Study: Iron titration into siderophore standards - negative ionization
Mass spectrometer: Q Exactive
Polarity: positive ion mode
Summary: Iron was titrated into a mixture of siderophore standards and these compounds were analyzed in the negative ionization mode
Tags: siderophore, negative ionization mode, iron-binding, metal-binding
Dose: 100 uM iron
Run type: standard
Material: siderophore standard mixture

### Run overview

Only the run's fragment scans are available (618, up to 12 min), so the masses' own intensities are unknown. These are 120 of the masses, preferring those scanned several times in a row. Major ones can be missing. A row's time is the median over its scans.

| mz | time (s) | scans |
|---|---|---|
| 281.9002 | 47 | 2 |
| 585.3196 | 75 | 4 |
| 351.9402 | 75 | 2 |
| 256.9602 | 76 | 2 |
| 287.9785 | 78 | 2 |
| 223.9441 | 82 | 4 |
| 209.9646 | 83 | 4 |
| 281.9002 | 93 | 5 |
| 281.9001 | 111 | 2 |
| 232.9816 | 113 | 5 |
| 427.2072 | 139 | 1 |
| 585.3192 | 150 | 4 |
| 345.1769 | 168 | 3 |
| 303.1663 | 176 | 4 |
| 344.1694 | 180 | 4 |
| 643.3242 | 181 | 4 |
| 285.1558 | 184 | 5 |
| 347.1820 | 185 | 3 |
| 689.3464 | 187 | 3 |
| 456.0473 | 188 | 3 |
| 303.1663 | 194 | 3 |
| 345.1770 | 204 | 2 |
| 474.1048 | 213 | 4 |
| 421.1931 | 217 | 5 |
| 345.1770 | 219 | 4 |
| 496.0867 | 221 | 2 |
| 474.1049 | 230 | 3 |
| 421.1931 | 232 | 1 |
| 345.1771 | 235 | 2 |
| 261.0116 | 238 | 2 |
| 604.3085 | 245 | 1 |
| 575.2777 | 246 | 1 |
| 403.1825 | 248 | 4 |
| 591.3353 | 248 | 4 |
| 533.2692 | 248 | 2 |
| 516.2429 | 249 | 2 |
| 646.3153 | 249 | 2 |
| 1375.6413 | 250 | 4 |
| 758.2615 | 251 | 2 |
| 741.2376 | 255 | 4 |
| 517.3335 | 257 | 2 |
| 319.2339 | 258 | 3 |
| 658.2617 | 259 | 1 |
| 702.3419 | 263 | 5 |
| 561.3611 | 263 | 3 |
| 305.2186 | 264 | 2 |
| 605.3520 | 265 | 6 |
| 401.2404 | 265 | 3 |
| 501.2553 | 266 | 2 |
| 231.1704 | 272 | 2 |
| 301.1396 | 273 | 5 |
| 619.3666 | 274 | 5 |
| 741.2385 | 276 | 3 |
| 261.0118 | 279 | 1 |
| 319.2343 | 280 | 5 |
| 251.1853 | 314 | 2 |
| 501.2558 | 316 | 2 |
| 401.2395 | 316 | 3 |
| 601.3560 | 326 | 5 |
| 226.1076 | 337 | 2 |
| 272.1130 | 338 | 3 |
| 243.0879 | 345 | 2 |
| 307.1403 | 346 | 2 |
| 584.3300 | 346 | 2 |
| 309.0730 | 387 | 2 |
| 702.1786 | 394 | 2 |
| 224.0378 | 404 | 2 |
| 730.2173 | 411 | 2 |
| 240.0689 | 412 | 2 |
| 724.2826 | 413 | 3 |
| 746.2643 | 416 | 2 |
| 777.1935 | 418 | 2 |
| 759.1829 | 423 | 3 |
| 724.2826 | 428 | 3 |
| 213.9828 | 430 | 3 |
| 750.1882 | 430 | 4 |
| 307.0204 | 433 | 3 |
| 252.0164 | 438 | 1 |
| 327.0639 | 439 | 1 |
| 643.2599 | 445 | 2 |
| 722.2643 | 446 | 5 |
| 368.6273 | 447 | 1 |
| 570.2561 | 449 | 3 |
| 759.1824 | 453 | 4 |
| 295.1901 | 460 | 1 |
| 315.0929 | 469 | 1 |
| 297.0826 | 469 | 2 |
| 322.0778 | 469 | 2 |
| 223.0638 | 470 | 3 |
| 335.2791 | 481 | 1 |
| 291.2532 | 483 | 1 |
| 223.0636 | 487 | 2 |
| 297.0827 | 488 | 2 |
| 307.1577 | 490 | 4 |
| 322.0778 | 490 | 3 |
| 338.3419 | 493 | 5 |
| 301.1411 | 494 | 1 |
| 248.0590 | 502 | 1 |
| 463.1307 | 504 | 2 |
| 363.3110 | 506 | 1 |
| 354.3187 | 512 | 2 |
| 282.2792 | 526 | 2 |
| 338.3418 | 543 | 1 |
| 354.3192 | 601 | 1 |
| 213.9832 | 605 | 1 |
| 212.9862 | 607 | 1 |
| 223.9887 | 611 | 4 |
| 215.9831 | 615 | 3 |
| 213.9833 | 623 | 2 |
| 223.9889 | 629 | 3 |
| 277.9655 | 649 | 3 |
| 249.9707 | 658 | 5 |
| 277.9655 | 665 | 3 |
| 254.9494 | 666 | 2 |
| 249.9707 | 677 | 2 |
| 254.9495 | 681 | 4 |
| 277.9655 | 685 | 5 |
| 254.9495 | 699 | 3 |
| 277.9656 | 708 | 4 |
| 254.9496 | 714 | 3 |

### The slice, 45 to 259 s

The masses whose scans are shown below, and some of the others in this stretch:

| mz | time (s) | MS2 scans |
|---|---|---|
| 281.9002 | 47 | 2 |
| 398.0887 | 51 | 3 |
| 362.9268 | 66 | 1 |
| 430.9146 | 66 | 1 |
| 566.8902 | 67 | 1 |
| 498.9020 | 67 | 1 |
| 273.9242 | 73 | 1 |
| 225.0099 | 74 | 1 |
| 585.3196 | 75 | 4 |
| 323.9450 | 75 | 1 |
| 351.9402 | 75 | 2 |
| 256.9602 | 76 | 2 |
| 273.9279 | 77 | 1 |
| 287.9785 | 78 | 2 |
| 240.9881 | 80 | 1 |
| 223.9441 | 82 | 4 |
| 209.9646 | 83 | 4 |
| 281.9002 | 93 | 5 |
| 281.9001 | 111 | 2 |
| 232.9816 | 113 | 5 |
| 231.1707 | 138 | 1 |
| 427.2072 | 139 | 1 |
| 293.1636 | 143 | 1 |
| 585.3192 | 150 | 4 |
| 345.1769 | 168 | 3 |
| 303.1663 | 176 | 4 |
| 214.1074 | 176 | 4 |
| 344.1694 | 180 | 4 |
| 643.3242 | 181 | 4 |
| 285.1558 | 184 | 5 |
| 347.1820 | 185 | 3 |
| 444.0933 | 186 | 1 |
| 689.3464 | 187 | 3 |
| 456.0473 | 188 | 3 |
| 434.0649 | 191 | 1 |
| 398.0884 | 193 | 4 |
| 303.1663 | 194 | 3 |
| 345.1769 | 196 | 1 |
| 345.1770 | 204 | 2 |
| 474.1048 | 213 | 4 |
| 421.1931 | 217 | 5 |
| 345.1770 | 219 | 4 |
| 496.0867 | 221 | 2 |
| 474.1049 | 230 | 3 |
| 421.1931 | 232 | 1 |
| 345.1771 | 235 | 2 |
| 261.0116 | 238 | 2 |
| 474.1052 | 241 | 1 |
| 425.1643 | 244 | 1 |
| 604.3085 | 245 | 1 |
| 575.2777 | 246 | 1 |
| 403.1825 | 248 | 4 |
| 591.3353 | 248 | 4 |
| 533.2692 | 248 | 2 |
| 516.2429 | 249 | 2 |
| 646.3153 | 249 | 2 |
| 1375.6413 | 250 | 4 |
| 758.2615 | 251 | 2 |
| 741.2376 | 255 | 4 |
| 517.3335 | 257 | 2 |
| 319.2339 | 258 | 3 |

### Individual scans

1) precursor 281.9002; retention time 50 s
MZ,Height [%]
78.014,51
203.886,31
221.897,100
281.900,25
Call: Reads as inorganic or metal-containing ion.

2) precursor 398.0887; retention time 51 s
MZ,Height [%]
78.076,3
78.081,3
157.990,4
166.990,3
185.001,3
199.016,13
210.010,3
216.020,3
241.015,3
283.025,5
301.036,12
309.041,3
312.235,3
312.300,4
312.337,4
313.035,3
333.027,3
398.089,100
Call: Unassigned.

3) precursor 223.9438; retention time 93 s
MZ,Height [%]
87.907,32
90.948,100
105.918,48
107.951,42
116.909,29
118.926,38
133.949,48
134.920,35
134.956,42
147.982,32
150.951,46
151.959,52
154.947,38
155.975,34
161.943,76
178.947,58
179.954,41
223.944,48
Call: Reads as inorganic or metal-containing ion.

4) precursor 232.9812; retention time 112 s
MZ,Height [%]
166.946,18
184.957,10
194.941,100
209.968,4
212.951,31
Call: Reads as inorganic or metal-containing ion.

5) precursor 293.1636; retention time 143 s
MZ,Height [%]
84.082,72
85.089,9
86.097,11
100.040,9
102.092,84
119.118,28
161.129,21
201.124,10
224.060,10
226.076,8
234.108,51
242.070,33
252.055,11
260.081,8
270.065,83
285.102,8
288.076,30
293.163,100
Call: By mass alone: 161.129 C7H17N2O2+, 119.118 C5H15N2O+, 102.092 C5H12NO+, 100.040 C4H6NO2+, 86.097 C5H12N+.

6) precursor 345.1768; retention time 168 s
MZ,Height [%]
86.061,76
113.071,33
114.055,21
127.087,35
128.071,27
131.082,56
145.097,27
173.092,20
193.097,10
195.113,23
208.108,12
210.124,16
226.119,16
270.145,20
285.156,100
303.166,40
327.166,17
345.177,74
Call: [M+H]+ of C14H24N4O6. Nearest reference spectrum Rhodotorulic acid, CC(=O)N(O)CCCC1NC(=O)C(CCCN(O)C(C)=O)NC1=O; the fit is partial, so an isomer is as likely. Belongs to Carboxylic acids and derivatives.
Annotated peaks:
- m/z 86.061 C4H8NO+
- m/z 113.071 C5H9N2O+
- m/z 114.055 C5H8NO2+
- m/z 127.087 C6H11N2O+
- m/z 128.071 C6H10NO2+
- m/z 131.082 C5H11N2O2+
- m/z 145.097 C6H13N2O2+
- m/z 173.092 C7H13N2O3+
- m/z 193.097 C10H13N2O2+
- m/z 195.113 C10H15N2O2+
- m/z 208.108 C10H14N3O2+
- m/z 210.124 C10H16N3O2+
- m/z 226.119 C10H16N3O3+
- m/z 270.145 C12H20N3O4+ (loss of C2H5NO2)
- m/z 285.156 C12H21N4O4+ (loss of C2H4O2)
- m/z 303.166 C12H23N4O5+ (loss of C2H2O)
- m/z 345.177 precursor

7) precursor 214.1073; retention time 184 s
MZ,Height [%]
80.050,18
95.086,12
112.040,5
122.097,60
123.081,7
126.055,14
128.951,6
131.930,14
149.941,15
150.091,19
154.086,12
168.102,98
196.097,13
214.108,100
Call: C10H15NO4, seen as [M+H]+. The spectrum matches kainic acid, C=C(C)C1CNC(C(=O)O)C1CC(=O)O (MSI level 2). Belongs to Organic acids and derivatives / Carboxylic acids and derivatives.
Annotated peaks:
- m/z 80.050 C5H6N+
- m/z 95.086 C7H11+
- m/z 112.040 C5H6NO2+
- m/z 122.097 C8H12N+ (loss of C2H4O4)
- m/z 123.081 C8H11O+ (loss of C2H5NO3)
- m/z 126.055 C6H8NO2+ (loss of C4H8O2)
- m/z 150.091 C9H12NO+ (loss of CH2O2 + H2O)
- m/z 154.086 C8H12NO2+ (loss of C2H4O2)
- m/z 168.102 C9H14NO2+ (loss of CH2O2)
- m/z 196.097 C10H14NO3+ (loss of H2O)
- m/z 214.108 precursor

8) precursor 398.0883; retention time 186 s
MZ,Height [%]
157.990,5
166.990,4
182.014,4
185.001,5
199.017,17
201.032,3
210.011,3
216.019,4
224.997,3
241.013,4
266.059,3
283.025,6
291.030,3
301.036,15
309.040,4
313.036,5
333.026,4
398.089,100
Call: Unknown.

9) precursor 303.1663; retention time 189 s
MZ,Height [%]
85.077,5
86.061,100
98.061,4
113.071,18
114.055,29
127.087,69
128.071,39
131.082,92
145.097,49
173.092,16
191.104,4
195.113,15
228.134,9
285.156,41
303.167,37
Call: Likely formula C12H22N4O5 ([M+H]+, ion C12H23N4O5+). Class: Carboxylic acids and derivatives.
Ranked candidates for C12H22N4O5 [M+H]+:
- CC(=O)N(O)CCCC(N)C(=O)NC1CCCN(O)C1=O (in silico): 0.23
- not listed: 0.77
Annotated peaks:
- m/z 85.077 C4H9N2+
- m/z 86.061 C4H8NO+
- m/z 98.061 C5H8NO+
- m/z 113.071 C5H9N2O+
- m/z 114.055 C5H8NO2+
- m/z 127.087 C6H11N2O+
- m/z 128.071 C6H10NO2+
- m/z 131.082 C5H11N2O2+
- m/z 145.097 C6H13N2O2+
- m/z 173.092 C7H13N2O3+
- m/z 191.104 C7H15N2O4+
- m/z 195.113 C10H15N2O2+
- m/z 228.134 C10H18N3O3+ (loss of C2H5NO2)
- m/z 285.156 C12H21N4O4+ (loss of H2O)
- m/z 303.167 precursor

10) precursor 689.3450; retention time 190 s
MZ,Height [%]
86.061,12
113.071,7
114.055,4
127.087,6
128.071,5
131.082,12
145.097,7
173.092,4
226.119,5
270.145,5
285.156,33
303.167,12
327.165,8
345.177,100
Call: Composition C28H49N8O12+; not identified further. Class: Carboxylic acids and derivatives.
Annotated peaks:
- m/z 86.061 C4H8NO+
- m/z 113.071 C5H9N2O+
- m/z 114.055 C5H8NO2+
- m/z 127.087 C6H11N2O+
- m/z 128.071 C6H10NO2+
- m/z 131.082 C5H11N2O2+
- m/z 145.097 C6H13N2O2+
- m/z 173.092 C7H13N2O3+
- m/z 226.119 C10H16N3O3+
- m/z 270.145 C12H20N3O4+
- m/z 285.156 C12H21N4O4+
- m/z 303.167 C12H23N4O5+
- m/z 327.165 C13H27O9+

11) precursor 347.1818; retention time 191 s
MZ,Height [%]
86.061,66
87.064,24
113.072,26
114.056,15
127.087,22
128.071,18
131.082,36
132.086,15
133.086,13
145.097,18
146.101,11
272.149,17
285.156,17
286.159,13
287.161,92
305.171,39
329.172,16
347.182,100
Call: Candidate ion formulas, none certain: C15H27N2O7+, score 0.82. Top candidate: [M+H]+ of C15H26N2O7. If C15H27N2O7+: fragments: 329.172 C15H25N2O6+, 305.171 C13H25N2O6+, 287.161 C13H23N2O5+, 272.149 C13H22NO5+, 145.097 C6H13N2O2+, 133.086 C6H13O3+, 131.082 C5H11N2O2+, 128.071 C6H10NO2+, 127.087 C6H11N2O+, 114.056 C5H8NO2+, 113.072 C5H9N2O+, 86.061 C4H8NO+. Precursor loses H2O to 329.172, C2H2O to 305.171, C2H4O2 to 287.161, C2H5NO2 to 272.149.

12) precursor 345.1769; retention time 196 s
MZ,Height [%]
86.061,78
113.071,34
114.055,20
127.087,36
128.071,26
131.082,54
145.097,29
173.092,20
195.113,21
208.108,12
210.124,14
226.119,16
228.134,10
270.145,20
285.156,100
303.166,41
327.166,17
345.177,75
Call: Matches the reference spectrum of Rhodotorulic acid. Formula C14H24N4O6, ion [M+H]+, structure CC(=O)N(O)CCCC1NC(=O)C(CCCN(O)C(C)=O)NC1=O. Belongs to Organic acids and derivatives / Carboxylic acids and derivatives.
Annotated peaks:
- m/z 86.061 C4H8NO+
- m/z 113.071 C5H9N2O+
- m/z 114.055 C5H8NO2+
- m/z 127.087 C6H11N2O+
- m/z 128.071 C6H10NO2+
- m/z 131.082 C5H11N2O2+
- m/z 145.097 C6H13N2O2+
- m/z 173.092 C7H13N2O3+
- m/z 195.113 C10H15N2O2+
- m/z 208.108 C10H14N3O2+
- m/z 210.124 C10H16N3O2+
- m/z 226.119 C10H16N3O3+
- m/z 228.134 C10H18N3O3+
- m/z 270.145 C12H20N3O4+ (loss of C2H5NO2)
- m/z 285.156 C12H21N4O4+ (loss of C2H4O2)
- m/z 303.166 C12H23N4O5+ (loss of C2H2O)
- m/z 345.177 precursor

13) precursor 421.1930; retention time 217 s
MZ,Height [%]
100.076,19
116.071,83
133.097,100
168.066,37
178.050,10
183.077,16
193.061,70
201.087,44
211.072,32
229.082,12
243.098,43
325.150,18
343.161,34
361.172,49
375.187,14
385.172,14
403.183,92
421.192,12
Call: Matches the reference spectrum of Schizokinen. Formula C16H28N4O9, ion [M+H]+, structure CC(=O)N(O)CCCNC(=O)CC(O)(CC(=O)NCCCN(O)C(C)=O)C(=O)O. Belongs to Lipids and lipid-like molecules / Fatty Acyls.
Annotated peaks:
- m/z 100.076 C5H10NO+
- m/z 116.071 C5H10NO2+
- m/z 133.097 C5H13N2O2+
- m/z 168.066 C8H10NO3+
- m/z 178.050 C9H8NO3+
- m/z 183.077 C8H11N2O3+
- m/z 193.061 C9H9N2O3+
- m/z 201.087 C8H13N2O4+
- m/z 211.072 C9H11N2O4+
- m/z 229.082 C9H13N2O5+
- m/z 243.098 C10H15N2O5+
- m/z 343.161 C14H23N4O6+ (loss of C2H6O3)
- m/z 361.172 C14H25N4O7+ (loss of C2H4O2)
- m/z 403.183 C16H27N4O8+ (loss of H2O)
- m/z 421.192 precursor

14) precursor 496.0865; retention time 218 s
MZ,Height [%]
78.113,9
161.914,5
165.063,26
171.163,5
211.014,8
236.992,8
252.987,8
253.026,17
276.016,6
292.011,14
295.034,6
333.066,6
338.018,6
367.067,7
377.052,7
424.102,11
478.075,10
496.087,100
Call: Level 4: C17H15FN7O10+.
Annotated peaks:
- m/z 236.992 C6H4FNO8+•
- m/z 252.987 C6H4FNO9+•
- m/z 253.026 C10H6FN2O5+
- m/z 276.016 C9H7FNO8+
- m/z 333.066 C8H11N7O8+•
- m/z 338.018 C11H5FN5O7+
- m/z 424.102 C15H15FN7O7+ (loss of C2O3)
- m/z 478.075 C17H13FN7O9+ (loss of H2O)
- m/z 496.087 precursor

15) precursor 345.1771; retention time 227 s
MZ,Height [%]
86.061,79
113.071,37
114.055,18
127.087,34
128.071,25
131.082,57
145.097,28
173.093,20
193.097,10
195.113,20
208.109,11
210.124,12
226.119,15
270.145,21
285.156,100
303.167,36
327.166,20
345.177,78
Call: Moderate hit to Rhodotorulic acid, C(CC1NC(=O)C(CCCN(O)C(C)=O)NC1=O)CN(O)C(C)=O; C14H24N4O6 as [M+H]+. The formula is firmer than the structure. Compound class: Organic acids and derivatives / Carboxylic acids and derivatives.
Annotated peaks:
- m/z 86.061 C4H8NO+
- m/z 113.071 C5H9N2O+
- m/z 114.055 C5H8NO2+
- m/z 127.087 C6H11N2O+
- m/z 128.071 C6H10NO2+
- m/z 131.082 C5H11N2O2+
- m/z 145.097 C6H13N2O2+
- m/z 173.093 C7H13N2O3+
- m/z 193.097 C10H13N2O2+
- m/z 195.113 C10H15N2O2+
- m/z 208.109 C10H14N3O2+
- m/z 210.124 C10H16N3O2+
- m/z 226.119 C10H16N3O3+
- m/z 270.145 C12H20N3O4+ (loss of C2H5NO2)
- m/z 285.156 C12H21N4O4+ (loss of C2H4O2)
- m/z 303.167 C12H23N4O5+ (loss of C2H2O)
- m/z 345.177 precursor

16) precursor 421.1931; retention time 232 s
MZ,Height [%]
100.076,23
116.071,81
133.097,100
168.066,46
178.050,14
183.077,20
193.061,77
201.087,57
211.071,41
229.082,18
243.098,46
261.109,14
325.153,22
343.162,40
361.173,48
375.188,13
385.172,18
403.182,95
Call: [M+H]+ of C16H28N4O9. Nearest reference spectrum Schizokinen, N(O)(CCCNC(=O)CC(O)(CC(=O)NCCCN(O)C(C)=O)C(=O)O)C(C)=O; the fit is partial, so an isomer is as likely. Class: Lipids and lipid-like molecules / Fatty Acyls.
Annotated peaks:
- m/z 100.076 C5H10NO+
- m/z 116.071 C5H10NO2+
- m/z 133.097 C5H13N2O2+
- m/z 168.066 C8H10NO3+
- m/z 178.050 C9H8NO3+
- m/z 183.077 C8H11N2O3+
- m/z 193.061 C9H9N2O3+
- m/z 201.087 C8H13N2O4+
- m/z 211.071 C9H11N2O4+
- m/z 229.082 C9H13N2O5+
- m/z 243.098 C10H15N2O5+
- m/z 261.109 C10H17N2O6+
- m/z 343.162 C14H23N4O6+ (loss of C2H6O3)
- m/z 361.173 C14H25N4O7+ (loss of C2H4O2)
- m/z 403.182 C16H27N4O8+ (loss of H2O)

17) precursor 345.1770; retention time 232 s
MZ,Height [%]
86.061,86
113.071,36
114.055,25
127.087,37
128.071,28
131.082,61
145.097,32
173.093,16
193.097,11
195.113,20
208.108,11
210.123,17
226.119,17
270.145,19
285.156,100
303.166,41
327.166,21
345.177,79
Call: Level 3: C14H24N4O6 | [M+H]+ | Rhodotorulic acid or isomer | CC(=O)N(O)CCCC1NC(=O)C(CCCN(O)C(C)=O)NC1=O. Compound class: Organic acids and derivatives / Carboxylic acids and derivatives.
Annotated peaks:
- m/z 86.061 C4H8NO+
- m/z 113.071 C5H9N2O+
- m/z 114.055 C5H8NO2+
- m/z 127.087 C6H11N2O+
- m/z 128.071 C6H10NO2+
- m/z 131.082 C5H11N2O2+
- m/z 145.097 C6H13N2O2+
- m/z 173.093 C7H13N2O3+
- m/z 193.097 C10H13N2O2+
- m/z 195.113 C10H15N2O2+
- m/z 208.108 C10H14N3O2+
- m/z 210.123 C10H16N3O2+
- m/z 226.119 C10H16N3O3+
- m/z 270.145 C12H20N3O4+ (loss of C2H5NO2)
- m/z 285.156 C12H21N4O4+ (loss of C2H4O2)
- m/z 303.166 C12H23N4O5+ (loss of C2H2O)
- m/z 345.177 precursor

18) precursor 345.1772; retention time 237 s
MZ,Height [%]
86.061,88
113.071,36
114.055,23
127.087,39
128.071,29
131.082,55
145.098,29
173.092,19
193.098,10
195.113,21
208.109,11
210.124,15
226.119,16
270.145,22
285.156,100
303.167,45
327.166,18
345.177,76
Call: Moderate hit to Rhodotorulic acid, O=C1NC(CCCN(O)C(C)=O)C(=O)NC1CCCN(O)C(C)=O; C14H24N4O6 as [M+H]+. The formula is firmer than the structure. Compound class: Carboxylic acids and derivatives.
Annotated peaks:
- m/z 86.061 C4H8NO+
- m/z 113.071 C5H9N2O+
- m/z 114.055 C5H8NO2+
- m/z 127.087 C6H11N2O+
- m/z 128.071 C6H10NO2+
- m/z 131.082 C5H11N2O2+
- m/z 145.098 C6H13N2O2+
- m/z 173.092 C7H13N2O3+
- m/z 193.098 C10H13N2O2+
- m/z 195.113 C10H15N2O2+
- m/z 208.109 C10H14N3O2+
- m/z 210.124 C10H16N3O2+
- m/z 226.119 C10H16N3O3+
- m/z 270.145 C12H20N3O4+ (loss of C2H5NO2)
- m/z 285.156 C12H21N4O4+ (loss of C2H4O2)
- m/z 303.167 C12H23N4O5+ (loss of C2H2O)
- m/z 345.177 precursor

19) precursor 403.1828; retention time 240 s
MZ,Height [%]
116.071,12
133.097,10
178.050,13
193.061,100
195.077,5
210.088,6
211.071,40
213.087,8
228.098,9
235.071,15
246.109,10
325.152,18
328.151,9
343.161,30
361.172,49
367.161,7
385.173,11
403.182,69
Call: Likely formula C16H26N4O8 ([M+H]+, ion C16H27N4O8+).
Ranked candidates:
- CC(=O)N(O)CCCNC(=O)CC1(O)CC(=O)N(CCCN(O)C(C)=O)C1=O as [M+H]+: 0.50
- Schizokinen, CC(=O)N(O)CCCNC(=O)CC(O)(CC(=O)NCCCN(O)C(C)=O)C(=O)O as [M+H-H2O]+: 0.25
- not listed: 0.25
Annotated peaks:
- m/z 116.071 C5H10NO2+
- m/z 133.097 C5H13N2O2+
- m/z 178.050 C9H8NO3+
- m/z 193.061 C9H9N2O3+
- m/z 195.077 C9H11N2O3+
- m/z 210.088 C9H12N3O3+
- m/z 211.071 C9H11N2O4+
- m/z 213.087 C9H13N2O4+
- m/z 228.098 C9H14N3O4+
- m/z 246.109 C9H16N3O5+
- m/z 328.151 C14H22N3O6+ (loss of C2H5NO2)
- m/z 343.161 C14H23N4O6+ (loss of C2H4O2)
- m/z 361.172 C14H25N4O7+ (loss of C2H2O)
- m/z 367.161 C16H23N4O6+ (loss of 2 H2O)
- m/z 385.173 C16H25N4O7+ (loss of H2O)
- m/z 403.182 precursor

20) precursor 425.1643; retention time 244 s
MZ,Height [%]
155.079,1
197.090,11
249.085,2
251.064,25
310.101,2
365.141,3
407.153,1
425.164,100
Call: Elutes with scan 19, and the two masses fit one molecule, C16H26N4O8, as [M+H]+ there and [M+Na]+ here. [M+Na]+ of C16H26N4O8, probably CC(=O)N(O)CCCNC(=O)CC1(O)CC(=O)N(CCCN(O)C(C)=O)C1=O. Class: Carboxylic acids and derivatives.
Ranked candidates for C16H26N4O8 [M+Na]+:
- CC(=O)N(O)CCCNC(=O)CC1(O)CC(=O)N(CCCN(O)C(C)=O)C1=O: 0.77
- not listed: 0.23
Annotated peaks:
- m/z 155.079 C5H12N2NaO2+
- m/z 197.090 C7H14N2NaO3+
- m/z 249.085 C10H14N2NaO4+
- m/z 251.064 C9H12N2NaO5+
- m/z 310.101 C11H17N3NaO6+
- m/z 407.153 C16H24N4NaO7+ (loss of H2O)
- m/z 425.164 precursor

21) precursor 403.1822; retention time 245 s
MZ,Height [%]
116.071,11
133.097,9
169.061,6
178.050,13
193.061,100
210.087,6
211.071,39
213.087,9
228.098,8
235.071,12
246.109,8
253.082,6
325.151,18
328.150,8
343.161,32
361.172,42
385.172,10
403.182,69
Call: Elutes with scan 20, and together they fit one molecule, C16H26N4O8, as [M+Na]+ there and [M+H]+ here. That would make the ion C16H27N4O8+.
Ranked candidates:
- CC(=O)N(O)CCCNC(=O)CC1(O)CC(=O)N(CCCN(O)C(C)=O)C1=O as [M+H]+: 0.50
- Schizokinen, CC(=O)N(O)CCCNC(=O)CC(O)(CC(=O)NCCCN(O)C(C)=O)C(=O)O as [M+H-H2O]+: 0.25
- not listed: 0.25
Annotated peaks:
- m/z 116.071 C5H10NO2+
- m/z 133.097 C5H13N2O2+
- m/z 169.061 C7H9N2O3+
- m/z 178.050 C9H8NO3+
- m/z 193.061 C9H9N2O3+
- m/z 210.087 C9H12N3O3+
- m/z 211.071 C9H11N2O4+
- m/z 213.087 C9H13N2O4+
- m/z 228.098 C9H14N3O4+
- m/z 246.109 C9H16N3O5+
- m/z 253.082 C11H13N2O5+
- m/z 325.151 C14H21N4O5+ (loss of C2H6O3)
- m/z 328.150 C14H22N3O6+ (loss of C2H5NO2)
- m/z 343.161 C14H23N4O6+ (loss of C2H4O2)
- m/z 361.172 C14H25N4O7+ (loss of C2H2O)
- m/z 385.172 C16H25N4O7+ (loss of H2O)
- m/z 403.182 precursor

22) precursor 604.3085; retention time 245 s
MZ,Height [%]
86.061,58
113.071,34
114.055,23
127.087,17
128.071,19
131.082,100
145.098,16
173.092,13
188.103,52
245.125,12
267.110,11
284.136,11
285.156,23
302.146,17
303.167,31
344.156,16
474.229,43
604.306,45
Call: By mass alone: 173.092 C7H13N2O3+, 145.098 C6H13N2O2+, 131.082 C5H11N2O2+, 128.071 C6H10NO2+, 127.087 C6H11N2O+, 114.055 C5H8NO2+, 113.071 C5H9N2O+, 86.061 C4H8NO+.

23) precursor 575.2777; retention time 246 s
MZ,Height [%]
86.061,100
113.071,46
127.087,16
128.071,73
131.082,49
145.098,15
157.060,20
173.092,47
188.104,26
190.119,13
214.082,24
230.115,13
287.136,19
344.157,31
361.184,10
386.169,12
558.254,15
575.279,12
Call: Candidate ion formulas, none certain: C22H39N8O10+, score 0.15. By mass alone: 173.092 C7H13N2O3+, 131.082 C5H11N2O2+, 128.071 C6H10NO2+, 127.087 C6H11N2O+, 113.071 C5H9N2O+.

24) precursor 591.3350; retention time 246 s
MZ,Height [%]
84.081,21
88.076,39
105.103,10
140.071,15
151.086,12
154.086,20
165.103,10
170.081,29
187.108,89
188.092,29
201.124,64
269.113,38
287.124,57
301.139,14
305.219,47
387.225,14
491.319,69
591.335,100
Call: Composition C25H47N6O10+; not identified further. Class: Fatty Acyls.
Annotated peaks:
- m/z 84.081 C5H10N+
- m/z 88.076 C4H10NO+
- m/z 105.103 C4H13N2O+
- m/z 140.071 C7H10NO2+
- m/z 151.086 C8H11N2O+
- m/z 154.086 C8H12NO2+
- m/z 165.103 C9H13N2O+
- m/z 170.081 C8H12NO3+
- m/z 187.108 C8H15N2O3+
- m/z 188.092 C8H14NO4+
- m/z 201.124 C9H17N2O3+
- m/z 269.113 C12H17N2O5+
- m/z 287.124 C12H19N2O6+
- m/z 301.139 C11H19N5O5+•
- m/z 305.219 C13H29N4O4+
- m/z 387.225 C17H31N4O6+
- m/z 491.319 C21H43N6O7+
- m/z 591.335 precursor

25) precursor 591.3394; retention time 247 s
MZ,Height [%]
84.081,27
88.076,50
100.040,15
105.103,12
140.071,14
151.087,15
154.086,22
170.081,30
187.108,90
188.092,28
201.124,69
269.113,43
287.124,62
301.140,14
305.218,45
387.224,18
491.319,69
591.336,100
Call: By mass alone: 170.081 C8H12NO3+, 154.086 C8H12NO2+, 151.087 C8H11N2O+, 140.071 C7H10NO2+, 105.103 C4H13N2O+, 100.040 C4H6NO2+, 88.076 C4H10NO+, 84.081 C5H10N+.

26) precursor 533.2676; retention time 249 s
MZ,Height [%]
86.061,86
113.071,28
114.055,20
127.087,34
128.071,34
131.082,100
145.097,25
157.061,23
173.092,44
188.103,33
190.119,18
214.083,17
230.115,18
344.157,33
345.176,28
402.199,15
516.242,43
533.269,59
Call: Likely formula C20H36N8O9 ([M+H]+, ion C20H37N8O9+). Class: Carboxylic acids and derivatives.
Annotated peaks:
- m/z 86.061 C4H8NO+
- m/z 113.071 C5H9N2O+
- m/z 114.055 C5H8NO2+
- m/z 127.087 C6H11N2O+
- m/z 128.071 C6H10NO2+
- m/z 131.082 C5H11N2O2+
- m/z 145.097 C6H13N2O2+
- m/z 157.061 C6H9N2O3+
- m/z 173.092 C7H13N2O3+
- m/z 188.103 C7H14N3O3+
- m/z 190.119 C7H16N3O3+
- m/z 214.083 C8H12N3O4+
- m/z 344.157 C13H22N5O6+
- m/z 345.176 C12H23N7O5+•
- m/z 402.199 C16H28N5O7+
- m/z 516.242 C20H34N7O9+ (loss of NH3)
- m/z 533.269 precursor

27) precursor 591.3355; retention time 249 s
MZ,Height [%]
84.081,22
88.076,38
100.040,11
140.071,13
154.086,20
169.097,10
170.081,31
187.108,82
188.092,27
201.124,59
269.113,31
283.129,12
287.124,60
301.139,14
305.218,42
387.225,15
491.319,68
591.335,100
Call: Likely formula C25H46N6O10 ([M+H]+, ion C25H47N6O10+). Class: Fatty Acyls.
Ranked candidates for C25H46N6O10 [M+H]+:
- NCCCCN(O)C(=O)CCC(O)=NCCCCCN(O)C(=O)CCC(O)=NCCCCN(O)C(=O)CCC(=O)O (in silico): 0.17
- not listed: 0.83
Annotated peaks:
- m/z 84.081 C5H10N+
- m/z 88.076 C4H10NO+
- m/z 100.040 C4H6NO2+
- m/z 140.071 C7H10NO2+
- m/z 154.086 C8H12NO2+
- m/z 169.097 C8H13N2O2+
- m/z 170.081 C8H12NO3+
- m/z 187.108 C8H15N2O3+
- m/z 188.092 C8H14NO4+
- m/z 201.124 C9H17N2O3+
- m/z 269.113 C12H17N2O5+
- m/z 283.129 C13H19N2O5+
- m/z 287.124 C12H19N2O6+
- m/z 301.139 C13H21N2O6+
- m/z 305.218 C13H29N4O4+
- m/z 491.319 C21H43N6O7+
- m/z 591.335 precursor

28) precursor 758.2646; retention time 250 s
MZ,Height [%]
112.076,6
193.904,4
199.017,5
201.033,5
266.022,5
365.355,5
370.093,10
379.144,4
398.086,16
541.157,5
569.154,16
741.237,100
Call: By mass alone: 112.076 C6H10NO+.

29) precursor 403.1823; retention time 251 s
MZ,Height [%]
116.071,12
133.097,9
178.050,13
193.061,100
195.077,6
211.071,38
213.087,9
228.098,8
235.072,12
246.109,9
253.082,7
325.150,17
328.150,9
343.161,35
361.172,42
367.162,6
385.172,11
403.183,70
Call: Elutes with scan 20, and the two masses fit one molecule, C16H26N4O8, as [M+Na]+ there and [M+H]+ here. So this ion is probably C16H27N4O8+.
Annotated peaks:
- m/z 116.071 C5H10NO2+
- m/z 133.097 C5H13N2O2+
- m/z 178.050 C9H8NO3+
- m/z 193.061 C9H9N2O3+
- m/z 195.077 C9H11N2O3+
- m/z 211.071 C9H11N2O4+
- m/z 213.087 C9H13N2O4+
- m/z 228.098 C9H14N3O4+
- m/z 246.109 C9H16N3O5+
- m/z 253.082 C11H13N2O5+
- m/z 325.150 C14H21N4O5+ (loss of C2H6O3)
- m/z 328.150 C14H22N3O6+ (loss of C2H5NO2)
- m/z 343.161 C14H23N4O6+ (loss of C2H4O2)
- m/z 361.172 C14H25N4O7+ (loss of C2H2O)
- m/z 367.162 C16H23N4O6+ (loss of 2 H2O)
- m/z 385.172 C16H25N4O7+ (loss of H2O)
- m/z 403.183 precursor

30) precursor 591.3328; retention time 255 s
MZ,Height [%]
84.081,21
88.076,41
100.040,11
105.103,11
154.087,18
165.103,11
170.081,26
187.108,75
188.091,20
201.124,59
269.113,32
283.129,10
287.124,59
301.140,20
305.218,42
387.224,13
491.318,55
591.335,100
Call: Likely formula C25H46N6O10 ([M+H]+, ion C25H47N6O10+). Class: Fatty Acyls.
Ranked candidates for C25H46N6O10 [M+H]+:
- NCCCCN(O)C(=O)CCC(O)=NCCCCCN(O)C(=O)CCC(O)=NCCCCN(O)C(=O)CCC(=O)O (in silico): 0.17
- not listed: 0.83
Annotated peaks:
- m/z 84.081 C5H10N+
- m/z 88.076 C4H10NO+
- m/z 100.040 C4H6NO2+
- m/z 105.103 C4H13N2O+
- m/z 154.087 C8H12NO2+
- m/z 165.103 C9H13N2O+
- m/z 170.081 C8H12NO3+
- m/z 187.108 C8H15N2O3+
- m/z 188.091 C8H14NO4+
- m/z 201.124 C9H17N2O3+
- m/z 283.129 C13H19N2O5+
- m/z 287.124 C12H19N2O6+
- m/z 301.140 C13H21N2O6+
- m/z 305.218 C13H29N4O4+
- m/z 491.318 C21H43N6O7+
- m/z 591.335 precursor

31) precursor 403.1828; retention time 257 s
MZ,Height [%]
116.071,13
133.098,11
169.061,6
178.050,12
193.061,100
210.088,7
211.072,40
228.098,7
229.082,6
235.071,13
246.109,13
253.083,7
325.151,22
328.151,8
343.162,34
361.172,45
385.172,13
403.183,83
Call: This mass peaks at the same time as that of scan 20, and the two masses fit one molecule, C16H26N4O8, as [M+Na]+ there and [M+H]+ here. That would make the ion C16H27N4O8+.
Ranked candidates:
- CC(=O)N(O)CCCNC(=O)CC1(O)CC(=O)N(CCCN(O)C(C)=O)C1=O as [M+H]+: 0.50
- Schizokinen, CC(=O)N(O)CCCNC(=O)CC(O)(CC(=O)NCCCN(O)C(C)=O)C(=O)O as [M+H-H2O]+: 0.25
- not listed: 0.25
Annotated peaks:
- m/z 116.071 C5H10NO2+
- m/z 133.098 C5H13N2O2+
- m/z 169.061 C7H9N2O3+
- m/z 178.050 C9H8NO3+
- m/z 193.061 C9H9N2O3+
- m/z 210.088 C9H12N3O3+
- m/z 211.072 C9H11N2O4+
- m/z 228.098 C9H14N3O4+
- m/z 229.082 C9H13N2O5+
- m/z 246.109 C9H16N3O5+
- m/z 253.083 C11H13N2O5+
- m/z 325.151 C14H21N4O5+ (loss of C2H6O3)
- m/z 328.151 C14H22N3O6+ (loss of C2H5NO2)
- m/z 343.162 C14H23N4O6+ (loss of C2H4O2)
- m/z 361.172 C14H25N4O7+ (loss of C2H2O)
- m/z 385.172 C16H25N4O7+ (loss of H2O)
- m/z 403.183 precursor

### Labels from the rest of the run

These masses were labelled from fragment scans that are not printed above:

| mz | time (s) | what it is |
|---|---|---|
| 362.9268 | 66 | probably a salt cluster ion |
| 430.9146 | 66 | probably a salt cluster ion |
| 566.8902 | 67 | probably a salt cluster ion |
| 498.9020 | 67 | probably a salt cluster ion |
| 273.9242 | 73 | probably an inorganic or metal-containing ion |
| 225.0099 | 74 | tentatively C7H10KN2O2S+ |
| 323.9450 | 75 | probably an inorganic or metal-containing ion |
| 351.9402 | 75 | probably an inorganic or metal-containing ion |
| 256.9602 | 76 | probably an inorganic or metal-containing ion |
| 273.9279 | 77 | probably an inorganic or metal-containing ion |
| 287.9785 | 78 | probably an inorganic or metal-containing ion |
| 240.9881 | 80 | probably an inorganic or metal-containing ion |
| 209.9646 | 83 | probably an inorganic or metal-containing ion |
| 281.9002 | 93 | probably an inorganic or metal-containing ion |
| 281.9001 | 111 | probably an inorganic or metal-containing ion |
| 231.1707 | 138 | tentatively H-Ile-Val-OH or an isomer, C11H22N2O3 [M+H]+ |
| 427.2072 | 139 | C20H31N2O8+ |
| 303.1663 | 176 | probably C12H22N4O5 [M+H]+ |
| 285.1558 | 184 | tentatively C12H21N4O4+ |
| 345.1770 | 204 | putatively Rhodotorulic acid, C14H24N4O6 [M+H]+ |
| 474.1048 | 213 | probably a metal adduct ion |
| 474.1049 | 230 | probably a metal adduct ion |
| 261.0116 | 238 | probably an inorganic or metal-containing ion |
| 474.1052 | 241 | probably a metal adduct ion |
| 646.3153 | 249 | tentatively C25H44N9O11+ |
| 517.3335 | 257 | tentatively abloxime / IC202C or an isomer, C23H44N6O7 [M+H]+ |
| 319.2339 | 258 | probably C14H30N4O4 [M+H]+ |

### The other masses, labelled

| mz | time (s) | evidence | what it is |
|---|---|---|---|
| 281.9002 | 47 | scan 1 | probably an inorganic or metal-containing ion |
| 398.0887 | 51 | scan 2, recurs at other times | no label (perhaps background, or a peak's tail) |
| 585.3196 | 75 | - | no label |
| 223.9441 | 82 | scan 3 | probably an inorganic or metal-containing ion |
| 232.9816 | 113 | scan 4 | probably an inorganic or metal-containing ion |
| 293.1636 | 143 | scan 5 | no label |
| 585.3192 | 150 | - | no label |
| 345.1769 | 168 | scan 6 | tentatively Rhodotorulic acid or an isomer, C14H24N4O6 [M+H]+ |
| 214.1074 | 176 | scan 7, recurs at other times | putatively kainic acid, C10H15NO4 [M+H]+ (perhaps background, or a peak's tail) |
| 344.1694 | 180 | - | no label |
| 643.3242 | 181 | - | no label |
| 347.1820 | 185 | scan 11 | no label |
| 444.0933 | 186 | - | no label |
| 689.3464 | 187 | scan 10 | C28H49N8O12+ |
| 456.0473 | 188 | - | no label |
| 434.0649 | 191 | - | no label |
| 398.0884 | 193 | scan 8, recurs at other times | no label (perhaps background, or a peak's tail) |
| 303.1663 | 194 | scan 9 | probably C12H22N4O5 [M+H]+ |
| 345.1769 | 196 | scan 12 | putatively Rhodotorulic acid, C14H24N4O6 [M+H]+ |
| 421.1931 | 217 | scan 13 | putatively Schizokinen, C16H28N4O9 [M+H]+ |
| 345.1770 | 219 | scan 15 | tentatively Rhodotorulic acid or an isomer, C14H24N4O6 [M+H]+ |
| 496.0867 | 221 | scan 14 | C17H15FN7O10+ |
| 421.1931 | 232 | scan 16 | tentatively Schizokinen or an isomer, C16H28N4O9 [M+H]+ |
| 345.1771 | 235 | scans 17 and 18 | tentatively Rhodotorulic acid or an isomer, C14H24N4O6 [M+H]+ |
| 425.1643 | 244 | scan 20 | likely CC(=O)N(O)CCCNC(=O)CC1(O)CC(=O)N(CCCN(O)C(C)=O)C1=O, C16H26N4O8 [M+Na]+ |
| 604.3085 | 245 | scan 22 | no label |
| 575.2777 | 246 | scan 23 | no label |
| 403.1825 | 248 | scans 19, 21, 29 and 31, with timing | probably [M+H]+ of the molecule that gives 425.1643 (C16H26N4O8) |
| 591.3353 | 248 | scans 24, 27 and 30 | probably C25H46N6O10 [M+H]+ |
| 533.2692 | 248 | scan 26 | probably C20H36N8O9 [M+H]+ |
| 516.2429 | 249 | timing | probably [M+H-NH3]+ of the molecule that gives 533.2692 (C20H36N8O9) |
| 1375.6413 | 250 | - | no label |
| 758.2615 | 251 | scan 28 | no label |
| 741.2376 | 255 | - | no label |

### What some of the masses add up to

- At 244 s, 2 masses probably come from one molecule, likely CC(=O)N(O)CCCNC(=O)CC1(O)CC(=O)N(CCCN(O)C(C)=O)C1=O (C16H26N4O8): 425.1643 [M+Na]+ and 403.1825 [M+H]+.
- At 248 s, 2 masses probably come from one molecule, C20H36N8O9: 533.2692 [M+H]+ and 516.2429 [M+H-NH3]+.